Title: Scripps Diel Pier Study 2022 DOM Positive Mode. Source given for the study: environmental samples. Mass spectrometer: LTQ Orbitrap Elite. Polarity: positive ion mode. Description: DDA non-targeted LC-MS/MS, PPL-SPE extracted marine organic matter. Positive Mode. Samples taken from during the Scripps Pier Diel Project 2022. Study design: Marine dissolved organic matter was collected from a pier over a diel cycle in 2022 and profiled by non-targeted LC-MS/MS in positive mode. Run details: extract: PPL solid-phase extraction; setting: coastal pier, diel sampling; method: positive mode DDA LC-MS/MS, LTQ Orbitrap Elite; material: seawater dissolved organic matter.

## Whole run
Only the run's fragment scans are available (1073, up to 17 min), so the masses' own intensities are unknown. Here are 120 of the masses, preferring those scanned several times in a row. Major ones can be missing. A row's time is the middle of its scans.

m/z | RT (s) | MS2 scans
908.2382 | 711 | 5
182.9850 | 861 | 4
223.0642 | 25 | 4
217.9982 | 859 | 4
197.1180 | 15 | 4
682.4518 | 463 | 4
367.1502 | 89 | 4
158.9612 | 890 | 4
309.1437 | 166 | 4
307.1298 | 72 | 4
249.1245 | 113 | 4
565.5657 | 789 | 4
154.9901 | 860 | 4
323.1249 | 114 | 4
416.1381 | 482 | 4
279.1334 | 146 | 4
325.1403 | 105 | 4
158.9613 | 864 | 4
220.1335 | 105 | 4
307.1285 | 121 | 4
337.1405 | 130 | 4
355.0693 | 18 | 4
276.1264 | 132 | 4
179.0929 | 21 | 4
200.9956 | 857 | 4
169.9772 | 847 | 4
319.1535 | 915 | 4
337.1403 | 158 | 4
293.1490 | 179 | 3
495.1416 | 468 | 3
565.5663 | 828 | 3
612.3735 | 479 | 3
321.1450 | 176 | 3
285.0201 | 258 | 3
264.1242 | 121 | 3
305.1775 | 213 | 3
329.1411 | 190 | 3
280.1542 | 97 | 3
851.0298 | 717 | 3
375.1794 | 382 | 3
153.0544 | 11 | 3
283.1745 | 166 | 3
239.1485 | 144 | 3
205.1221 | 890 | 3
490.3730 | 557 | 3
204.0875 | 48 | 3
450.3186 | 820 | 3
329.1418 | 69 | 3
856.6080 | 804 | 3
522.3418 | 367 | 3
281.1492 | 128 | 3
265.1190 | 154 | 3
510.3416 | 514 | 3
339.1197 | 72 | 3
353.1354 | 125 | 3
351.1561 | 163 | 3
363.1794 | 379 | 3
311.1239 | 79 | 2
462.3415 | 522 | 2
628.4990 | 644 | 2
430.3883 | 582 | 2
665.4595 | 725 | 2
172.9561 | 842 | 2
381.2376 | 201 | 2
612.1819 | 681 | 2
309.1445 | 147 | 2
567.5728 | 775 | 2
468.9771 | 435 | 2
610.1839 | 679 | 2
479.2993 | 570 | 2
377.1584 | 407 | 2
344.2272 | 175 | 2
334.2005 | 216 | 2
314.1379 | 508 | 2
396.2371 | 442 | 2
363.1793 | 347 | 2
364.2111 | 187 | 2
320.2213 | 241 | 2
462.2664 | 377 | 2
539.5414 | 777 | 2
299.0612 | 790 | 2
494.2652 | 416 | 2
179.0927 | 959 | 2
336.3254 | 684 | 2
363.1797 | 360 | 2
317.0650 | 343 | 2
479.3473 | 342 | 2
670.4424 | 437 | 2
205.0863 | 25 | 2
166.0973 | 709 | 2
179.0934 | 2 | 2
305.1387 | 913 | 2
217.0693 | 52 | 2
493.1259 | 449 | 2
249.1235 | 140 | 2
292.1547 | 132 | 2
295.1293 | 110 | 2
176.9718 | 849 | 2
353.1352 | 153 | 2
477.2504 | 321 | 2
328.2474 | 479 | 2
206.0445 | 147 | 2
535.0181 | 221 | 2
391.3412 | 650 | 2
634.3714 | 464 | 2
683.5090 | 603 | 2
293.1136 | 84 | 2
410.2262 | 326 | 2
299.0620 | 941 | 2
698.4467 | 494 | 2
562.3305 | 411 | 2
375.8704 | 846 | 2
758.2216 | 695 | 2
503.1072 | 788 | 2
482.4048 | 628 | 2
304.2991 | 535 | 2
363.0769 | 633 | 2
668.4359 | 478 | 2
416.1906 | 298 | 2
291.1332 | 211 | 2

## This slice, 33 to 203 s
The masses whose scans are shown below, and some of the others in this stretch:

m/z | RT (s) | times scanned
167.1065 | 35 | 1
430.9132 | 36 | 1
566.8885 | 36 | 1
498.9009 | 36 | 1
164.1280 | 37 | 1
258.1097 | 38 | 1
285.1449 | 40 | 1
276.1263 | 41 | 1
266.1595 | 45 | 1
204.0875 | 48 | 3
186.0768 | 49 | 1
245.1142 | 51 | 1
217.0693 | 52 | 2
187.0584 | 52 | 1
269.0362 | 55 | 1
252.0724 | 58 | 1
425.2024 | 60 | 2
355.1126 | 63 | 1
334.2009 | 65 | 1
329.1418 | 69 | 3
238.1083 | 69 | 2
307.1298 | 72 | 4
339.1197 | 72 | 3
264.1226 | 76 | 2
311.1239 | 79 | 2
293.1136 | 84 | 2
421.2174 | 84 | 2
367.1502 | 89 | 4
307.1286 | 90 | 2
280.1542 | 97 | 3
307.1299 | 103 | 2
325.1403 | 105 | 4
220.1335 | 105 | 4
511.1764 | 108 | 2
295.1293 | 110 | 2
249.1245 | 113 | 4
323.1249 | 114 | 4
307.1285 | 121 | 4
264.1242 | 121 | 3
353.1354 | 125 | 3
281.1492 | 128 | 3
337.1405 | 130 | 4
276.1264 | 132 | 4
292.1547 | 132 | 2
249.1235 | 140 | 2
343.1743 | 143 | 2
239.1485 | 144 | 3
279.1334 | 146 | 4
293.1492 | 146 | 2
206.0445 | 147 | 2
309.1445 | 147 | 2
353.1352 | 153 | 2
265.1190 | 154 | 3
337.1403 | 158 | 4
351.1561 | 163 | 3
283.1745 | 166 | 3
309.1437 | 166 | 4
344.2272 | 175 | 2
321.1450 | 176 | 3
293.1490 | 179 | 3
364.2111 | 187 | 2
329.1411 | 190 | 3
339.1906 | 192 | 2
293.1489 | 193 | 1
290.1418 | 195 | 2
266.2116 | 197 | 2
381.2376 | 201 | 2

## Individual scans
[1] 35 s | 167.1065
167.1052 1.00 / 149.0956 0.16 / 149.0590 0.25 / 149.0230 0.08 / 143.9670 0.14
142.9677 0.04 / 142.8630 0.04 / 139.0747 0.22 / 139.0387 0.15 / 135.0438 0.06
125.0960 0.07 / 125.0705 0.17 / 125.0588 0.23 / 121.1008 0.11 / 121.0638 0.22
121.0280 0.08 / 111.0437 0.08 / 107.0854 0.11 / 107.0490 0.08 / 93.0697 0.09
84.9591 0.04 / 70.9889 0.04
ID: Ion C10H15O2+, likely [M+H]+ of C10H14O2; structure open.
Peak assignments:
  167.1052 C10H15O2+ (precursor)
  149.0956 C10H13O+ (loss of H2O)
  139.0747 C8H11O2+ (loss of C2H4)
  125.0960 C8H13O+ (loss of C2H2O)
  125.0588 C7H9O2+ (loss of C3H6)
  121.1008 C9H13+ (loss of CH2O2)
  121.0638 C8H9O+ (loss of C2H6O)
  111.0437 C6H7O2+ (loss of C4H8)
  107.0854 C8H11+ (loss of C2H4O2)
  107.0490 C7H7O+ (loss of C3H8O)
  93.0697 C7H9+ (loss of C3H6O2)

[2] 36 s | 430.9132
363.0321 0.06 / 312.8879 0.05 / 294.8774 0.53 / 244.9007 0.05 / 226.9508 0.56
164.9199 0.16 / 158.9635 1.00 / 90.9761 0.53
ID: Reads as salt cluster ion.

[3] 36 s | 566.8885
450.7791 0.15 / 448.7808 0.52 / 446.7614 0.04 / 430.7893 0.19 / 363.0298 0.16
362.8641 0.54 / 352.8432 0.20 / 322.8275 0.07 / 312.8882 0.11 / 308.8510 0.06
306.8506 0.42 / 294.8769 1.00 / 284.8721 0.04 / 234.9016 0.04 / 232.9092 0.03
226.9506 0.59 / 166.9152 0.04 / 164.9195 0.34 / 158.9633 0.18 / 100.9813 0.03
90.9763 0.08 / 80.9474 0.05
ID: Reads as salt cluster ion.

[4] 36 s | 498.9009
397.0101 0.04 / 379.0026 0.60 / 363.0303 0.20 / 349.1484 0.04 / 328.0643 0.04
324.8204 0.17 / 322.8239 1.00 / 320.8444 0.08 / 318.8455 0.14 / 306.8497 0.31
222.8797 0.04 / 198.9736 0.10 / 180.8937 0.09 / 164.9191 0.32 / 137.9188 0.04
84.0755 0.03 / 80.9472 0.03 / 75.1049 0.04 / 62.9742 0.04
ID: Reads as salt cluster ion.

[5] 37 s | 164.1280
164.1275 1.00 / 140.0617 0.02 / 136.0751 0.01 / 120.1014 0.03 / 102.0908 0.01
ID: [M]+ of C7H18NO3, probably tris(2-hydroxyethyl)-methylazanium, C[N+](CCO)(CCO)CCO. Class: Organonitrogen compounds.
Peak assignments:
  164.1275 C7H18NO3+ (precursor)
  120.1014 C5H14NO2+ (loss of C2H4O)
  102.0908 C5H12NO+ (loss of C2H6O2)
Chance of each structure for C7H18NO3 [M]+:
  0.77 tris(2-hydroxyethyl)-methylazanium, C[N+](CCO)(CCO)CCO
  0.23 something else

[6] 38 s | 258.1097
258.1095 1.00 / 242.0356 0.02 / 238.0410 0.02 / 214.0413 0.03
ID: Best ion formula, uncertain: C8H21NO6P+. A better scan would help confirm this.

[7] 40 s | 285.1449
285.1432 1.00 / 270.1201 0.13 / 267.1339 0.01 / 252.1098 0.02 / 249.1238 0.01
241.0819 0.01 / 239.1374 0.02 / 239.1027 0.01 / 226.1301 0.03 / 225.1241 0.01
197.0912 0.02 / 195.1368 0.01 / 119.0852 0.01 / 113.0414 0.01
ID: Best ion formula, uncertain: C16H22NaO3+.

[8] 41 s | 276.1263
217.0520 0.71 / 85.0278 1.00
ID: Best ion formula, uncertain: C12H22NO4S+. A better scan would help confirm this.
Peak assignments:
  217.0520 C9H13O4S+ (loss of C3H9N)
  85.0278 C4H5O2+ (loss of C8H17NO2S)

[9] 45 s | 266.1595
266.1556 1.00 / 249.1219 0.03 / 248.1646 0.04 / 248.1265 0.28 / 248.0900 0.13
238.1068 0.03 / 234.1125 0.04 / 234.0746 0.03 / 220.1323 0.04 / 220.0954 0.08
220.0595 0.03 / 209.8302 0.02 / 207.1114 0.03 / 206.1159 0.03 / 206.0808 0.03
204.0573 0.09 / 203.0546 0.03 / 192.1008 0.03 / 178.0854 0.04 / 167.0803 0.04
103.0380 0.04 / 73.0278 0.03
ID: Best ion formula, uncertain: C11H24NO6+. This spectrum alone may not be enough to confirm it.

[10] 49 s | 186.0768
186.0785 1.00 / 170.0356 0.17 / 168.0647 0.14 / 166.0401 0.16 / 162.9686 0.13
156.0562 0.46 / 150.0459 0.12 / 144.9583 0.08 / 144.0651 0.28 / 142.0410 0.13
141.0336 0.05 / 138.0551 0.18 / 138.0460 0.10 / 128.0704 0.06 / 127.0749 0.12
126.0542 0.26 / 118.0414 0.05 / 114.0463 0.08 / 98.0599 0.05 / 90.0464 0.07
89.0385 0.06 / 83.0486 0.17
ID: Precursor loses H2O to 168.0647, C2H2O to 144.0651. By mass alone: 168.0647 C8H10NO3+, 144.0651 C6H10NO3+, 128.0704 C6H10NO2+, 127.0749 C7H11O2+, 126.0542 C6H8NO2+, 98.0599 C5H8NO+, 83.0486 C5H7O+.

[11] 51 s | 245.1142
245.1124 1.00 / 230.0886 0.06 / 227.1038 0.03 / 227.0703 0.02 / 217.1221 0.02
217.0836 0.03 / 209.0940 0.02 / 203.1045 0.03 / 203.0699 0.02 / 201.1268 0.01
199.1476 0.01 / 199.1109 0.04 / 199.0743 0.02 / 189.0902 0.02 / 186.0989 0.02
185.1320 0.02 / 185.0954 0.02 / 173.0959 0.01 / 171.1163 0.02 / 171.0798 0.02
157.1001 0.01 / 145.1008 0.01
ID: Precursor loses H2O to 227.1038. By mass alone: 157.1001 C12H13+, 145.1008 C11H13+.

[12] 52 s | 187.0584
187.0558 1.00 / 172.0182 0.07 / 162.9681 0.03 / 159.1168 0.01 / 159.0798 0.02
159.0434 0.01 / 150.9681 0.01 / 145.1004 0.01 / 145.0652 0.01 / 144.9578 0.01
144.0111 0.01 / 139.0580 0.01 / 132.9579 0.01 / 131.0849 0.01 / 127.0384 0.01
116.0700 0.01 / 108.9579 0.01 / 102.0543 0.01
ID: By mass alone: 127.0384 C6H7O3+.

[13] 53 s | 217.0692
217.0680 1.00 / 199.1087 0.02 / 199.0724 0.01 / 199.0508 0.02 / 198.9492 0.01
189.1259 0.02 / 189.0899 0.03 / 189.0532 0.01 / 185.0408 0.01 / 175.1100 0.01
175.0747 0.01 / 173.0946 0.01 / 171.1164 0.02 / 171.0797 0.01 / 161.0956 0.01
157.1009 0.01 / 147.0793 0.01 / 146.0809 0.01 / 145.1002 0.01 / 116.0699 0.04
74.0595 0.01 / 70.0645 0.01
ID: By mass alone: 157.1009 C12H13+, 147.0793 C10H11O+, 74.0595 C3H8NO+, 70.0645 C4H8N+. Commonly read as 70.0645 (proline immonium), though other structures fit.

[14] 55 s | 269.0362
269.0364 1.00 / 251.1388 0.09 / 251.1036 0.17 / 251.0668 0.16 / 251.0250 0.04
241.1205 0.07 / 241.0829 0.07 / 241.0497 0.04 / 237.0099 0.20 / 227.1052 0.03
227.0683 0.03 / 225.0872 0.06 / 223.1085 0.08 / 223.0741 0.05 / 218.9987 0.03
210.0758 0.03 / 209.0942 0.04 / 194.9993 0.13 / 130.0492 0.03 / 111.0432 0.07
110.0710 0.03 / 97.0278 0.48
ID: Precursor loses CH4O to 237.0099. By mass alone: 130.0492 C5H8NO3+.

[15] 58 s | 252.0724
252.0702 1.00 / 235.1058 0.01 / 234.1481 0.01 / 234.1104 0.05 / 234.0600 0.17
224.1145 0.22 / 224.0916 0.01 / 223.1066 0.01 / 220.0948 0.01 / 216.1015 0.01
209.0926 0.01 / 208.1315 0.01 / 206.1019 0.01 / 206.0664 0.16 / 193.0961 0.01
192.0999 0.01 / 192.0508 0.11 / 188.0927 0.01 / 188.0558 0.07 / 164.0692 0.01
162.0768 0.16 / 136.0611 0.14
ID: Ion C9H10N5O4+, likely [M+H]+ of C9H9N5O4; structure open. Class: Carboxylic acids and derivatives.
Peak assignments:
  252.0702 C9H10N5O4+ (precursor)
  206.0664 C8H8N5O2+ (loss of CH2O2)
  192.0508 C7H6N5O2+ (loss of C2H4O2)
  188.0558 C8H6N5O+ (loss of CH2O2 + H2O)
  162.0768 C7H8N5+ (loss of C2H2O4)
  136.0611 C5H6N5+ (loss of C4H4O4)
Chance of each structure for C9H9N5O4 [M+H]+:
  0.48 2-(9H-purin-6-ylamino)butanedioic acid, O=C(O)CC(Nc1ncnc2[nH]cnc12)C(=O)O
  0.03 O=C(O)CC(N=c1ncnc2[nH][nH]cc1-2)C(=O)O (in silico)
  0.49 something else

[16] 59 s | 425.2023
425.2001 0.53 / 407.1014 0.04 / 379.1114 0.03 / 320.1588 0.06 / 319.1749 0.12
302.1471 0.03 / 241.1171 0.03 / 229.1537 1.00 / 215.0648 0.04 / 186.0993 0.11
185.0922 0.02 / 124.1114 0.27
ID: Tentative formulas, best first: C19H29N4O7+, score 0.86. If right, neutral C19H28N4O7, [M+H]+. If C19H29N4O7+: fragment formulas: 320.1588 C16H22N3O4+, 319.1749 C16H23N4O3+, 229.1537 C11H21N2O3+, 124.1114 C8H14N+.

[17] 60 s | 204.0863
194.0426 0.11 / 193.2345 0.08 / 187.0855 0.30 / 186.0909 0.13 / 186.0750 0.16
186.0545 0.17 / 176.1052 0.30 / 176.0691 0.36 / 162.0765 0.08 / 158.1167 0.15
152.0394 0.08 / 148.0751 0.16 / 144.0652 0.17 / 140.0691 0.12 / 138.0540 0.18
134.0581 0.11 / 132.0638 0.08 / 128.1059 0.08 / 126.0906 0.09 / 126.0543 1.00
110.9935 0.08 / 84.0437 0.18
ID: Precursor loses H2O to 186.0750, C2H4O2 to 144.0652, CH2O2 + H2O to 140.0691. By mass alone: 162.0765 C7H8N5+, 144.0652 C6H10NO3+, 138.0540 C7H8NO2+, 126.0906 C7H12NO+, 126.0543 C6H8NO2+, 84.0437 C4H6NO+. Commonly read as 84.0437 (glutamate or glutamine fragment), though other structures fit.

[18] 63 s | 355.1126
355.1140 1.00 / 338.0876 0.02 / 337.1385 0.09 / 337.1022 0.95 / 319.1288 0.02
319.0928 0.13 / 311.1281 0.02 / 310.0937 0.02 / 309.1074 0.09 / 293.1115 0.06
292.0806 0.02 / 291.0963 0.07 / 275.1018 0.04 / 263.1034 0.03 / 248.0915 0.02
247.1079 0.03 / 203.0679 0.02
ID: Ion C15H19N2O8+, likely [M+H]+ of C15H18N2O8; structure open.
Peak assignments:
  355.1140 C15H19N2O8+ (precursor)
  337.1022 C15H17N2O7+ (loss of H2O)
  309.1074 C14H17N2O6+ (loss of CH2O2)
  293.1115 C14H17N2O5+ (loss of CH2O3)
  291.0963 C14H15N2O5+ (loss of CH2O2 + H2O)
  275.1018 C14H15N2O4+ (loss of CH4O4)
Chance of each structure for C15H18N2O8 [M+H]+:
  0.08 O=C(O)CCCC(NC=CC1=CC(C(=O)O)=NC(C(=O)O)C1)C(=O)O (in silico)
  0.04 Nc1c(CC(=O)O)c(N)c(CC(=O)O)c(CC(=O)O)c1CCC(=O)O
  0.03 Nc1c(CCC(=O)O)c(CC(=O)O)c(N)c(CC(=O)O)c1CC(=O)O
  0.85 something else

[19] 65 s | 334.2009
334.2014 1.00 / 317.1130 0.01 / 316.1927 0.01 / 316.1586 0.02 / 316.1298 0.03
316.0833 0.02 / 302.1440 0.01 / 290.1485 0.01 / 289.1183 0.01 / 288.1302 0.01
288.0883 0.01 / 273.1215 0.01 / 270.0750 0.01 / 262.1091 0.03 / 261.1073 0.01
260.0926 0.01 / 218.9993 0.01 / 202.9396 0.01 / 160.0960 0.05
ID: Best ion formula, uncertain: C19H28NO4+. This spectrum alone may not be enough to confirm it.

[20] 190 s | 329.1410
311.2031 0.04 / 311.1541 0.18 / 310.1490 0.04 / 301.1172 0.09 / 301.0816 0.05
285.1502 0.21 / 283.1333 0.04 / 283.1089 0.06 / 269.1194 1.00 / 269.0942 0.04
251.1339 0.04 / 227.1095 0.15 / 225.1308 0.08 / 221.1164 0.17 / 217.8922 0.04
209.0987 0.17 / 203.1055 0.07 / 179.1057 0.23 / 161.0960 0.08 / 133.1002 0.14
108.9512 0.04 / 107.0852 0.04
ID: Precursor loses CO2 to 285.1502, C2H4O2 to 269.1194. Tentative formulas, best first: C16H25O5S+, score 0.81. If right, neutral C16H24O5S, [M+H]+. If C16H25O5S+: assigned product ions: 285.1502 C15H25O3S+, 269.1194 C14H21O3S+, 227.1095 C12H19O2S+, 221.1164 C13H17O3+, 209.0987 C12H17OS+, 203.1055 C13H15O2+, 179.1057 C11H15O2+, 161.0960 C11H13O+, 133.1002 C10H13+, 107.0852 C8H11+.

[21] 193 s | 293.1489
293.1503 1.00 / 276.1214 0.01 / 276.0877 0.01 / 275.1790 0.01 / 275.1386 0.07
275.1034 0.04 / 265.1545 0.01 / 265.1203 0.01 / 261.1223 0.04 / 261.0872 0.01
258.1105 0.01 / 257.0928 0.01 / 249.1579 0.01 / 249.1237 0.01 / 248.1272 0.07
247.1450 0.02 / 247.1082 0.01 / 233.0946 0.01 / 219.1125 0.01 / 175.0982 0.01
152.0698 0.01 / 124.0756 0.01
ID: Precursor loses NH3 to 276.1214, H2O to 275.1386, CH4O to 261.1223, CH3NO to 248.1272. Tentative formulas, best first: C15H21N2O4+, score 0.93. If right, neutral C15H20N2O4, [M+H]+. If C15H21N2O4+: fragments: 276.1214 C15H18NO4+, 275.1386 C15H19N2O3+, 261.1223 C14H17N2O3+, 258.1105 C15H16NO3+, 249.1579 C14H21N2O2+, 248.1272 C14H18NO3+, 219.1125 C12H15N2O2+, 152.0698 C8H10NO2+, 124.0756 C7H10NO+.

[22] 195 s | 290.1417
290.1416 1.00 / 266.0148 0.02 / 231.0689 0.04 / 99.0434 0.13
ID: Composition C13H24NO4S+; not identified further. A better scan would help confirm this.
Peak assignments:
  290.1416 C13H24NO4S+ (precursor)
  99.0434 C5H7O2+ (loss of C8H17NO2S)

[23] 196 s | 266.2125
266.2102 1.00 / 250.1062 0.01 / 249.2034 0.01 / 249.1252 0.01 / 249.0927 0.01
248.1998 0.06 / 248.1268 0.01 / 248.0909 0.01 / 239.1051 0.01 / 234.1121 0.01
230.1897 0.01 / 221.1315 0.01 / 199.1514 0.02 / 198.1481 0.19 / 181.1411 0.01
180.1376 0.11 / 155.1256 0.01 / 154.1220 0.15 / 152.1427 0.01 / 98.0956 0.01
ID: By mass alone: 154.1220 C9H16NO+, 152.1427 C10H18N+.

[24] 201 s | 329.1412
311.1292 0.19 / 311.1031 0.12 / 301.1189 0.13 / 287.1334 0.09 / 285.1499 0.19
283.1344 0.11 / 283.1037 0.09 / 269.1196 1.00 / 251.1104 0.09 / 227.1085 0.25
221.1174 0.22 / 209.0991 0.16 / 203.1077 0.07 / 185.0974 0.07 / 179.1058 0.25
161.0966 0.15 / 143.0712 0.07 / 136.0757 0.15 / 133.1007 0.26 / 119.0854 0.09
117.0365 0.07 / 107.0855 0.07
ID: Precursor loses H2O to 311.1292, CO2 to 285.1499, CH2O2 to 283.1344, C2H4O2 to 269.1196. By mass alone: 133.1007 C10H13+, 119.0854 C9H11+, 107.0855 C8H11+. Tentative formulas, best first: C16H25O5S+, score 0.36.

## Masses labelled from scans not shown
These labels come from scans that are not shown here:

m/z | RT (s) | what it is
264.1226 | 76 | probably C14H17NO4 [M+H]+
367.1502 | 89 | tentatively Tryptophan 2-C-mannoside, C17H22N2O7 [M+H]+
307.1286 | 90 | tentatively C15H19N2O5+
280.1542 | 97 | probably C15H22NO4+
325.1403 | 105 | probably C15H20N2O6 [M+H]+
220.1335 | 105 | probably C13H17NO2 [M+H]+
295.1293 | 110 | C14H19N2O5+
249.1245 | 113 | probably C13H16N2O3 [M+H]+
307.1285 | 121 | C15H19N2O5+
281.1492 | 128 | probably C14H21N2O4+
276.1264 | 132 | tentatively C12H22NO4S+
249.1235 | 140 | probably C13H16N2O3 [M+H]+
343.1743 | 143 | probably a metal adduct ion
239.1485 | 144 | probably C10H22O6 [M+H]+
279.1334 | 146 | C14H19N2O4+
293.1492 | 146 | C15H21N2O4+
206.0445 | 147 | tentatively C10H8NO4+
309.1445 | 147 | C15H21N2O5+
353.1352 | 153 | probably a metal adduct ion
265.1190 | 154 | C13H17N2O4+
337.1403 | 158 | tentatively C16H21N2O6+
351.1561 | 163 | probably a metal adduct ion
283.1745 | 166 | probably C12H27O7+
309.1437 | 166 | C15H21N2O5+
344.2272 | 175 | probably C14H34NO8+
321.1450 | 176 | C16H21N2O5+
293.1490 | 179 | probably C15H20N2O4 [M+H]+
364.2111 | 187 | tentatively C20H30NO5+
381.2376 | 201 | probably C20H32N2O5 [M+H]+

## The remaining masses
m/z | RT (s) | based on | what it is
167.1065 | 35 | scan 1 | probably C10H14O2 [M+H]+
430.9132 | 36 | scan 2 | probably a salt cluster ion
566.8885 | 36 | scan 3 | probably a salt cluster ion
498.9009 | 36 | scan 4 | probably a salt cluster ion
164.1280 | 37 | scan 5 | likely tris(2-hydroxyethyl)-methylazanium, C7H18NO3 [M]+, usually a lab contaminant
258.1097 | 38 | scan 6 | tentatively C8H21NO6P+
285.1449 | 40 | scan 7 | tentatively C16H22NaO3+
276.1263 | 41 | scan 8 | tentatively C12H22NO4S+
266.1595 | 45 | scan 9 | tentatively C11H24NO6+
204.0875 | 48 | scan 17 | no label
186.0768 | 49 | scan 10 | no label
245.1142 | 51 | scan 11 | no label
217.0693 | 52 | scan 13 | no label
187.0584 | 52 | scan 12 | no label
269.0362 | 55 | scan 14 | no label
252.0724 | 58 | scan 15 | probably C9H9N5O4 [M+H]+
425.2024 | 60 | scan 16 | no label
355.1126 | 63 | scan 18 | probably C15H18N2O8 [M+H]+
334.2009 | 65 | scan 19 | tentatively C19H28NO4+
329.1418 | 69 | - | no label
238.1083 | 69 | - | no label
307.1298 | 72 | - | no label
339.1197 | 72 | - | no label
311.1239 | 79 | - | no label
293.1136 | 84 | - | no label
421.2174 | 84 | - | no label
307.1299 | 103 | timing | probably [M+H-H2O]+ of the molecule that gives 325.1403 (C15H20N2O6)
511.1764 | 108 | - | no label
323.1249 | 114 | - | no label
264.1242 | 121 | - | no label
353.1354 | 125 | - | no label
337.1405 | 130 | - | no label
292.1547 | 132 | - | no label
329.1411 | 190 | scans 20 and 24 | no label
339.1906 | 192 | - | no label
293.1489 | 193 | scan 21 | no label
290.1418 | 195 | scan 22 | probably C13H24NO4S+
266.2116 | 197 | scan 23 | no label

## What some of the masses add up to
- At 105 s, 2 masses probably come from one molecule, C15H20N2O6: 325.1403 [M+H]+ and 307.1299 [M+H-H2O]+.